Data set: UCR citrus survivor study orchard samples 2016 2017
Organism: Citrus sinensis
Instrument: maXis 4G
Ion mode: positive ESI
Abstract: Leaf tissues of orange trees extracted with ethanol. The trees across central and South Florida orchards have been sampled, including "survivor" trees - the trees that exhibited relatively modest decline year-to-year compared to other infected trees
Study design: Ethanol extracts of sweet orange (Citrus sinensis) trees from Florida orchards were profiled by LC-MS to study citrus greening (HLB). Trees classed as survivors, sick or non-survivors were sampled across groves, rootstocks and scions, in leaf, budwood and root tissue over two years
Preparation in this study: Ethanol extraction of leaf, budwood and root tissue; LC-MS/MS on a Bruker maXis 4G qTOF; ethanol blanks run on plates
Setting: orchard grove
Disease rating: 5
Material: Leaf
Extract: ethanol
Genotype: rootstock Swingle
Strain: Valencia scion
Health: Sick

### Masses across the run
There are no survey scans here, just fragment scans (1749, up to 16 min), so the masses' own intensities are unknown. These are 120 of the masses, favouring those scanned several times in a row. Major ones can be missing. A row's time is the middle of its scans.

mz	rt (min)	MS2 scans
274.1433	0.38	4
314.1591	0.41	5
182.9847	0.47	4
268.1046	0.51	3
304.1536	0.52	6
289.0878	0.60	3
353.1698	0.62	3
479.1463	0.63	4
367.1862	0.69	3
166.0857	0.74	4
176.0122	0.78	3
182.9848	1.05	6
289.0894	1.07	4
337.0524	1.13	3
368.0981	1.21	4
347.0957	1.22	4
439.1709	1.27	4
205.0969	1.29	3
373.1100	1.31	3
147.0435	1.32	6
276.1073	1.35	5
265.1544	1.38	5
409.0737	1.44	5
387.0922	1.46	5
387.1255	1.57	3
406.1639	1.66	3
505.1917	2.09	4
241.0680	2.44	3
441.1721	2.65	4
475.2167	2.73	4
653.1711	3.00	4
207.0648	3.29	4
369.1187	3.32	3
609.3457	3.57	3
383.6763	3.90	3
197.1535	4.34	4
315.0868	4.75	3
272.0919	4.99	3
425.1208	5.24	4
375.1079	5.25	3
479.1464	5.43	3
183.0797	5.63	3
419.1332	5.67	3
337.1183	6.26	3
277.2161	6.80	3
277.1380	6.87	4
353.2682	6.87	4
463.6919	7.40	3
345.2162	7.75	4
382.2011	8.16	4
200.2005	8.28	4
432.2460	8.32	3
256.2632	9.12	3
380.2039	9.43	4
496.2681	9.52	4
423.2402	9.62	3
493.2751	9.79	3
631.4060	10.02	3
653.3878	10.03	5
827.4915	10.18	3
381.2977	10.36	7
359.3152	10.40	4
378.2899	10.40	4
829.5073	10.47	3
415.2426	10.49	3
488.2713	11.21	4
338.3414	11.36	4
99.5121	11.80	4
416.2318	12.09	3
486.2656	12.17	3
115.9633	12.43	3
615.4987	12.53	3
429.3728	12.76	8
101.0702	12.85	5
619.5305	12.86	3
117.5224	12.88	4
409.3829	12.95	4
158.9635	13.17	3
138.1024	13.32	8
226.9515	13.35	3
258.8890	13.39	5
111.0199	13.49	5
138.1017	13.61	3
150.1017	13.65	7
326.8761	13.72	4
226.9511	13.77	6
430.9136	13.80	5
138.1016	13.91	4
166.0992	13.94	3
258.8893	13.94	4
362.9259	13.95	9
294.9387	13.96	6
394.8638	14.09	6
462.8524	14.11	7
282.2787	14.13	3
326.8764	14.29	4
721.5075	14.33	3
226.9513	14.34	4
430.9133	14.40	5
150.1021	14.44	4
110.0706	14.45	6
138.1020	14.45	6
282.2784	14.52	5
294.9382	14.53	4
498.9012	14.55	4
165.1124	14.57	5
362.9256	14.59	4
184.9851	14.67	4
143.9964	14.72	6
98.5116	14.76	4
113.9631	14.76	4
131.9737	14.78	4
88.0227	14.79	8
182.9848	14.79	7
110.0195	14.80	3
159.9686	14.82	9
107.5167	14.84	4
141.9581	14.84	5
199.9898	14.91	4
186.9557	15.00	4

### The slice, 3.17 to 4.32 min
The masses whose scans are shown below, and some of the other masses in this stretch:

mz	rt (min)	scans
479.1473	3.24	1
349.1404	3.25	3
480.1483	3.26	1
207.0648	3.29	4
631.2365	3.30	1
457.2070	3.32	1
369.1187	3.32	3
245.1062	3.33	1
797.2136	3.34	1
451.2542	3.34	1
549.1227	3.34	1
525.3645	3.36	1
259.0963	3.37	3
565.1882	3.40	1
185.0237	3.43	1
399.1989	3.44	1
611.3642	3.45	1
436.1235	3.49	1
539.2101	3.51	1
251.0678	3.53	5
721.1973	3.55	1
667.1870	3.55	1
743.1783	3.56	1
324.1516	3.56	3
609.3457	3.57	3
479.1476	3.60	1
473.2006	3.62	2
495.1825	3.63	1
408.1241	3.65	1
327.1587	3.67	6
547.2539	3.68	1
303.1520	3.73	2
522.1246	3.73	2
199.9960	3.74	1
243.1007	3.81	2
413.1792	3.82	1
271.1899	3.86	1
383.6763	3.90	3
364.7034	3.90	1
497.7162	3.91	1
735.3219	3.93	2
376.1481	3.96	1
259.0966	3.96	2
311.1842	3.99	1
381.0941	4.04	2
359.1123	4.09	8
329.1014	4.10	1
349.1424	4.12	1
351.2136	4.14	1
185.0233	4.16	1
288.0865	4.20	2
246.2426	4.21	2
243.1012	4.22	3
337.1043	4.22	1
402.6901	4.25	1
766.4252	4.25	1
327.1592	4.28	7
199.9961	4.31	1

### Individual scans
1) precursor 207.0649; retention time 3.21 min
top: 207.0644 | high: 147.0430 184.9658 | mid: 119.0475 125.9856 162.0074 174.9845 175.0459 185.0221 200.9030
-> The ion is C11H11O4+. A better scan would help confirm this. Some main peaks are unassigned, so the spectrum may be mixed.

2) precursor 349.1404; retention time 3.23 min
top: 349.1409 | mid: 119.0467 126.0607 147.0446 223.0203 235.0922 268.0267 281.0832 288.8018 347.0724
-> Best ion formula, uncertain: C20H22NaO4+. Another ion of the same compound would help confirm this.

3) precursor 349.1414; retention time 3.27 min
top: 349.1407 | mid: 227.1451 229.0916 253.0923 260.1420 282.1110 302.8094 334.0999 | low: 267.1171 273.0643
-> Best ion formula, uncertain: C20H22NaO4+. Another ion of the same compound would help confirm this.

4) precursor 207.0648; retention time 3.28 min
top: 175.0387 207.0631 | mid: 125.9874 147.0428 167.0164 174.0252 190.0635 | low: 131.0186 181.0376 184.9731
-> The ion is C11H11O4+. May be an in-source fragment.
Fragment ions:
  147.0428 C9H7O2+ (C2H4O2 lost)
  175.0387 C10H7O3+ (CH4O lost)
  207.0631 precursor

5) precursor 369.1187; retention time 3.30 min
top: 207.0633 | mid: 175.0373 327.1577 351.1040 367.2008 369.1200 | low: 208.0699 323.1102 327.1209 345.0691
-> Best ion formula, uncertain: C17H21O9+.
Fragment ions:
  175.0373 C10H7O3+
  207.0633 C11H11O4+
  323.1102 C16H19O7+ (CH2O2 lost)
  351.1040 C17H19O8+ (H2O lost)
  369.1200 precursor

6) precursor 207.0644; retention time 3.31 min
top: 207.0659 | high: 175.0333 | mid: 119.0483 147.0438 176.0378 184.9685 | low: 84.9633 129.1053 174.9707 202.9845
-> The ion is C11H11O4+. May be an in-source fragment.

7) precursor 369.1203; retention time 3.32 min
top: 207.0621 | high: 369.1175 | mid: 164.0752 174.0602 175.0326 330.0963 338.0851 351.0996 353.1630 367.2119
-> The ion is C17H21O9+. A better scan would help confirm this. Some main peaks are unassigned, so the spectrum may be mixed.

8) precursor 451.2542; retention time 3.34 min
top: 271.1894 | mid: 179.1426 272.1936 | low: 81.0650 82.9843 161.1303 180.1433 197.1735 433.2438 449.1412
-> Best ion formula, uncertain: C21H39O10+.
Structure candidates for C21H38O10 [M+H]+, most likely first:
  Atractyloside B, CC(C)(OC1OC(CO)C(O)C(O)C1O)C1CCC(O)(CO)C2CC(O)C(C)(O)C2C1 19%
  none of these 81%
Fragment ions:
  179.1426 C12H19O+
  271.1894 C15H27O4+
  433.2438 C21H37O9+ (H2O lost)

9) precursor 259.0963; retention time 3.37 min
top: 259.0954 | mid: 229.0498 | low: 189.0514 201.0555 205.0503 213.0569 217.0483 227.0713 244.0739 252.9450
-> The ion is C15H15O4+.
Fragment ions:
  201.0555 C12H9O3+ (C3H6O lost)
  205.0503 C11H9O4+ (C4H6 lost)
  217.0483 C12H9O4+ (C3H6 lost)
  227.0713 C14H11O3+ (CH4O lost)
  229.0498 C13H9O4+ (C2H6 lost)
  259.0954 precursor

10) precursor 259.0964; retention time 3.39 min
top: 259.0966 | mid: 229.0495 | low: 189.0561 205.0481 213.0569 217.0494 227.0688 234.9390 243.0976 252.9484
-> C15H15O4+; most likely C15H14O4 as [M+H]+. No structure assigned.
Fragment ions:
  189.0561 C11H9O3+ (C4H6O lost)
  205.0481 C11H9O4+ (C4H6 lost)
  217.0494 C12H9O4+ (C3H6 lost)
  227.0688 C14H11O3+ (CH4O lost)
  229.0495 C13H9O4+ (C2H6 lost)
  259.0966 precursor

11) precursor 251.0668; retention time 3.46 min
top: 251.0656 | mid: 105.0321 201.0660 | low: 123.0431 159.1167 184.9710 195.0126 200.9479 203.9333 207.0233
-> Best ion formula, uncertain: C14H12NaO3+. Another ion of the same compound would help confirm this.

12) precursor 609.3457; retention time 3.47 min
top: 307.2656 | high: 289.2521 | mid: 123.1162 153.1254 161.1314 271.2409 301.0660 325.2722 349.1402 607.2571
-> Unknown.

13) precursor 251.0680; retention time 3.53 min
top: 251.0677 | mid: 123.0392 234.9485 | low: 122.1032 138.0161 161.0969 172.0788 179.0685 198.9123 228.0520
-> Best ion formula, uncertain: C14H12NaO3+. Another ion of the same compound would help confirm this.

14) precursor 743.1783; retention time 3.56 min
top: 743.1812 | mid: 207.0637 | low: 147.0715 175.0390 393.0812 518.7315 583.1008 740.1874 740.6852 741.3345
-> Best ion formula, uncertain: C33H36NaO18+. Another ion of the same compound would help confirm this.
Fragment ions:
  175.0390 C10H7O3+
  583.1008 C26H24NaO14+
  743.1812 precursor

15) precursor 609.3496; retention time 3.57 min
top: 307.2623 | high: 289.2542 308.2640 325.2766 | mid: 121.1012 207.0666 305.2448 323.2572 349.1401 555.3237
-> By mass alone: 121.1012 C9H13+.

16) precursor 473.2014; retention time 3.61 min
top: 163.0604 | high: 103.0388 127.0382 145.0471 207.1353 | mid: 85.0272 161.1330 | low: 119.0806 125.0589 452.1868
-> Best ion formula, uncertain: C22H33O11+. A better scan would help confirm this.
Fragment ions:
  85.0272 C4H5O2+
  103.0388 C4H7O3+
  125.0589 C7H9O2+
  127.0382 C6H7O3+
  161.1330 C12H17+
  163.0604 C6H11O5+

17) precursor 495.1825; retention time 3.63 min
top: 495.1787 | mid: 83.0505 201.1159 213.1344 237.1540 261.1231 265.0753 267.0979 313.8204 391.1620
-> Best ion formula, uncertain: C22H32NaO11+. A better scan would help confirm this.
Fragment ions:
  83.0505 C5H7O+
  267.0979 C15H16NaO3+
  391.1620 C17H27O10+
  495.1787 precursor

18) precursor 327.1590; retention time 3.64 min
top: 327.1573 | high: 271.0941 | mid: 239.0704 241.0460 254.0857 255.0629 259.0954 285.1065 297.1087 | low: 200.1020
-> The ion is C20H23O4+.

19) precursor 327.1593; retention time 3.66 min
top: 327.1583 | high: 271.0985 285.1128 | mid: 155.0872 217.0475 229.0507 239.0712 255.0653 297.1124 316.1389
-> C20H23O4+; most likely C20H22O4 as [M+H]+. No structure assigned.

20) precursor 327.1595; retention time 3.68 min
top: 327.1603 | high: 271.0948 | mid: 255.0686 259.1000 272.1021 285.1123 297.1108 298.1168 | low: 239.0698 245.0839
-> C20H23O4+; most likely C20H22O4 as [M+H]+. No structure assigned.
Structure candidates for C20H22O4 [M+H]+, most likely first:
  Dentatin, C=CC(C)(C)c1c2c(c(OC)c3ccc(=O)oc13)C=CC(C)(C)O2 32%
  Pulverochromenol, CC(C)=CCc1c2c(cc3c(=O)cc(CO)oc13)C=CC(C)(C)O2 9%
  C=CC(C)(C)c1c(OC)c2c(c3ccc(=O)oc13)OC(C)(C)C=C2 9%
  none of these 50%
Fragment ions:
  239.0698 C15H11O3+ (C5H12O lost)
  271.0948 C16H15O4+ (C4H8 lost)
  285.1123 C17H17O4+ (C3H6 lost)
  297.1108 C18H17O4+ (C2H6 lost)
  327.1603 precursor

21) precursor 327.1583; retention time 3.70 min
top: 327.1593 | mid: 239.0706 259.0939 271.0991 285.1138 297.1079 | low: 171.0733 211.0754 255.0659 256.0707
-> C20H23O4+; most likely C20H22O4 as [M+H]+. No structure assigned.

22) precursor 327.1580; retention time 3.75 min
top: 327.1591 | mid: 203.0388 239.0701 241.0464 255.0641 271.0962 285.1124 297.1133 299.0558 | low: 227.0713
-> Best ion formula, uncertain: C20H23O4+.

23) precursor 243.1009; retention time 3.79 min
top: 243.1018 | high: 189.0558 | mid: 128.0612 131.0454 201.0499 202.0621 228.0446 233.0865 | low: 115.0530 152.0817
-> The ion is C15H15O3+.

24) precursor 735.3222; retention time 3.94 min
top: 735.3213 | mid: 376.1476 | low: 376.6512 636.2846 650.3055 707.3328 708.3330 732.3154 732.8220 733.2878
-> Tentatively Citrusin II, CC1NC(=O)C2CCCN2C(=O)CNC(=O)CNC(=O)C(Cc2c[nH]c3ccccc23)NC(=O)C(Cc2ccccc2)NC(=O)C2CCCN2C1=O or a related isomer (C37H44N8O7, [M+Na]+). A better scan would help confirm this.
Fragment ions:
  707.3328 C36H44N8NaO6+ (CO lost)
  735.3213 precursor

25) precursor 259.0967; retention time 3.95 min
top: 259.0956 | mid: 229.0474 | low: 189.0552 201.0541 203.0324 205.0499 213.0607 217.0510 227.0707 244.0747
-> C15H15O4+; most likely C15H14O4 as [M+H]+. No structure assigned.
Structure candidates for C15H14O4 [M+H]+, most likely first:
  Xanthoxyletin, COc1c2c(cc3oc(=O)ccc13)OC(C)(C)C=C2 24%
  5-Methoxyseselin, COc1cc2c(c3oc(=O)ccc13)C=CC(C)(C)O2 7%
  none of these 69%
Fragment ions:
  189.0552 C11H9O3+ (C4H6O lost)
  201.0541 C12H9O3+ (C3H6O lost)
  203.0324 C11H7O4+ (C4H8 lost)
  205.0499 C11H9O4+ (C4H6 lost)
  217.0510 C12H9O4+ (C3H6 lost)
  227.0707 C14H11O3+ (CH4O lost)
  229.0474 C13H9O4+ (C2H6 lost)
  259.0956 precursor

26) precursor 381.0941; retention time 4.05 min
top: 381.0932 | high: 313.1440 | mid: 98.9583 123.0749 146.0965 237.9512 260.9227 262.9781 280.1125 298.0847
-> Best ion formula, uncertain: C19H18NaO7+. A better scan would help confirm this. Some main peaks are unassigned, so the spectrum may be mixed.

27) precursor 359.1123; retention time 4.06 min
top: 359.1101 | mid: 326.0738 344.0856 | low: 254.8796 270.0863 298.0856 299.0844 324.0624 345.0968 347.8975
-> C19H19O7+; most likely C19H18O7 as [M+H]+. No structure assigned.

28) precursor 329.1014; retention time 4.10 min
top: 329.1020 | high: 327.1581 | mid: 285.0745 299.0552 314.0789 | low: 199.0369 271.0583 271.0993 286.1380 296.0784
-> The ion is C18H17O6+. A better scan would help confirm this.

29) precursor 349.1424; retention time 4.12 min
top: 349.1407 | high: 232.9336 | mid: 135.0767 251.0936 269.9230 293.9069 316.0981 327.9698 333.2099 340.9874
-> Best ion formula, uncertain: C20H22NaO4+. Another ion of the same compound would help confirm this. Some main peaks are unassigned, so the spectrum may be mixed.

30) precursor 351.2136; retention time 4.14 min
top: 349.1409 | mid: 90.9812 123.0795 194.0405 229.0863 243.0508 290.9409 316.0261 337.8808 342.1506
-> Best ion formula, uncertain: C18H32NaO5+. Another ion of the same compound would help confirm this. Some main peaks are unassigned, so the spectrum may be mixed.

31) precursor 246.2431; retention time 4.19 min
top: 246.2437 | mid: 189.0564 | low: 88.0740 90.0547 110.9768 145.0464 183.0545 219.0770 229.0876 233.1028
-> Best ion formula, uncertain: C14H32NO2+.

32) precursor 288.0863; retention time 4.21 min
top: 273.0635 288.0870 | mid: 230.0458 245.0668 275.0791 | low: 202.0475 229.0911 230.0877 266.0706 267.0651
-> Best ion formula, uncertain: C15H14NO5+.
Fragment ions:
  230.0458 C12H8NO4+ (C3H6O lost)
  288.0870 precursor

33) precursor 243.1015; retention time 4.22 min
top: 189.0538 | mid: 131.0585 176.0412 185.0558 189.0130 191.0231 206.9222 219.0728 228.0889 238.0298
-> Best ion formula, uncertain: C15H15O3+. Some main peaks are unassigned, so the spectrum may be mixed.

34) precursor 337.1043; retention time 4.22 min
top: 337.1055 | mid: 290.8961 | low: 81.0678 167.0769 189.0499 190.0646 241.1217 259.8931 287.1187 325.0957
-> The ion is C18H18NaO5+. Another ion of the same compound would help confirm this.

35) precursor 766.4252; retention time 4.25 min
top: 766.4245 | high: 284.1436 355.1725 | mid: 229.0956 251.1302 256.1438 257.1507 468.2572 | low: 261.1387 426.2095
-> C38H56N9O8+; most likely C38H55N9O8 as [M+H]+. No structure assigned. Likely class: Carboxylic acids and derivatives. A better scan would help confirm this.
Fragment ions:
  256.1438 C15H18N3O+
  261.1387 C18H17N2+
  766.4245 precursor

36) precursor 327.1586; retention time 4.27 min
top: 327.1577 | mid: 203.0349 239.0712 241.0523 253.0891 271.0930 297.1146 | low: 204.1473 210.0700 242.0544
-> C20H23O4+; most likely C20H22O4 as [M+H]+. No structure assigned.

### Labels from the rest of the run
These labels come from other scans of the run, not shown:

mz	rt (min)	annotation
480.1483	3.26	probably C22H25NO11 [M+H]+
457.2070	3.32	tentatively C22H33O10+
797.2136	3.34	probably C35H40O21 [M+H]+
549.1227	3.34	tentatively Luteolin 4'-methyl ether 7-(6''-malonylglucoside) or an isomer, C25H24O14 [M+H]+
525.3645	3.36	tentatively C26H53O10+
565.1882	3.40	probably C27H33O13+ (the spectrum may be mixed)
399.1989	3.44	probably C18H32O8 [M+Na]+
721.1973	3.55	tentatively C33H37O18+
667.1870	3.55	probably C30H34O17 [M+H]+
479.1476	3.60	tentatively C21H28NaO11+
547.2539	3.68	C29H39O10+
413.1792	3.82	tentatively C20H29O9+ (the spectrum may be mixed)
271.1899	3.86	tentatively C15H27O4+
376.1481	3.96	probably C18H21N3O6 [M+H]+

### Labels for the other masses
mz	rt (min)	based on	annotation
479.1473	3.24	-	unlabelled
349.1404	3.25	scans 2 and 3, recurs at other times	tentatively C20H22NaO4+ (perhaps background, or a peak's tail)
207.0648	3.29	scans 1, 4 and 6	probably C11H11O4+ (the spectrum may be mixed)
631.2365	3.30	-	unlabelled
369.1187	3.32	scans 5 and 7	tentatively C17H21O9+
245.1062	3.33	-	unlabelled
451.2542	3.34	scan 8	tentatively C21H39O10+
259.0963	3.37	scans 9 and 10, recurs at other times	probably C15H14O4 [M+H]+ (perhaps background, or a peak's tail)
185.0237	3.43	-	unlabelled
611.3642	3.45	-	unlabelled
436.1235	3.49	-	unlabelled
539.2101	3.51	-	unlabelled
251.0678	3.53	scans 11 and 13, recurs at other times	tentatively C14H12NaO3+ (perhaps background, or a peak's tail)
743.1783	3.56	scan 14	tentatively C33H36NaO18+
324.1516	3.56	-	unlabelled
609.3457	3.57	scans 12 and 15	unlabelled
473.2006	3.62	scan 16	tentatively C22H33O11+
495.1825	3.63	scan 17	tentatively C22H32NaO11+
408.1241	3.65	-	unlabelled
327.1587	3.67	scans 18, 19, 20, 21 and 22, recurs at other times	probably C20H22O4 [M+H]+ (perhaps background, or a peak's tail)
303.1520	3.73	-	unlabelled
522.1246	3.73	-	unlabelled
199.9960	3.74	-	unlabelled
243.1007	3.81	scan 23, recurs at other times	probably C15H15O3+ (perhaps background, or a peak's tail)
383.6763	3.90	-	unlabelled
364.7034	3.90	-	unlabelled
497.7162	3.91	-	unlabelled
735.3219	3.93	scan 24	tentatively Citrusin II or an isomer, C37H44N8O7 [M+Na]+
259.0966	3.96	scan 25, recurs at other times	probably C15H14O4 [M+H]+ (perhaps background, or a peak's tail)
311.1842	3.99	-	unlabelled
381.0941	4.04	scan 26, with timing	probably [M+Na]+ of the molecule that gives 359.1123 (C19H18O7)
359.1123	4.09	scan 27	probably C19H18O7 [M+H]+
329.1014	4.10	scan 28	probably C18H17O6+
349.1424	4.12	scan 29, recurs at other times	tentatively C20H22NaO4+ (the spectrum may be mixed) (perhaps background, or a peak's tail)
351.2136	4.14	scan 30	tentatively C18H32NaO5+ (the spectrum may be mixed)
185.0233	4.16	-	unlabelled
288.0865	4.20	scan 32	tentatively C15H14NO5+
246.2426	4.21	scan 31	tentatively C14H32NO2+
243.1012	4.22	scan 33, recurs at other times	tentatively C15H15O3+ (the spectrum may be mixed) (perhaps background, or a peak's tail)
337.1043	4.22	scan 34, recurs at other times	probably C18H18NaO5+ (perhaps background, or a peak's tail)
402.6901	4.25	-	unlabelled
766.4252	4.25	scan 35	probably C38H55N9O8 [M+H]+
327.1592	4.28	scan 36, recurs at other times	probably C20H22O4 [M+H]+ (perhaps background, or a peak's tail)
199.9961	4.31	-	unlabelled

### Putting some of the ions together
- At 4.09 min, 2 masses probably come from one molecule, C19H18O7: 359.1123 [M+H]+ and 381.0941 [M+Na]+.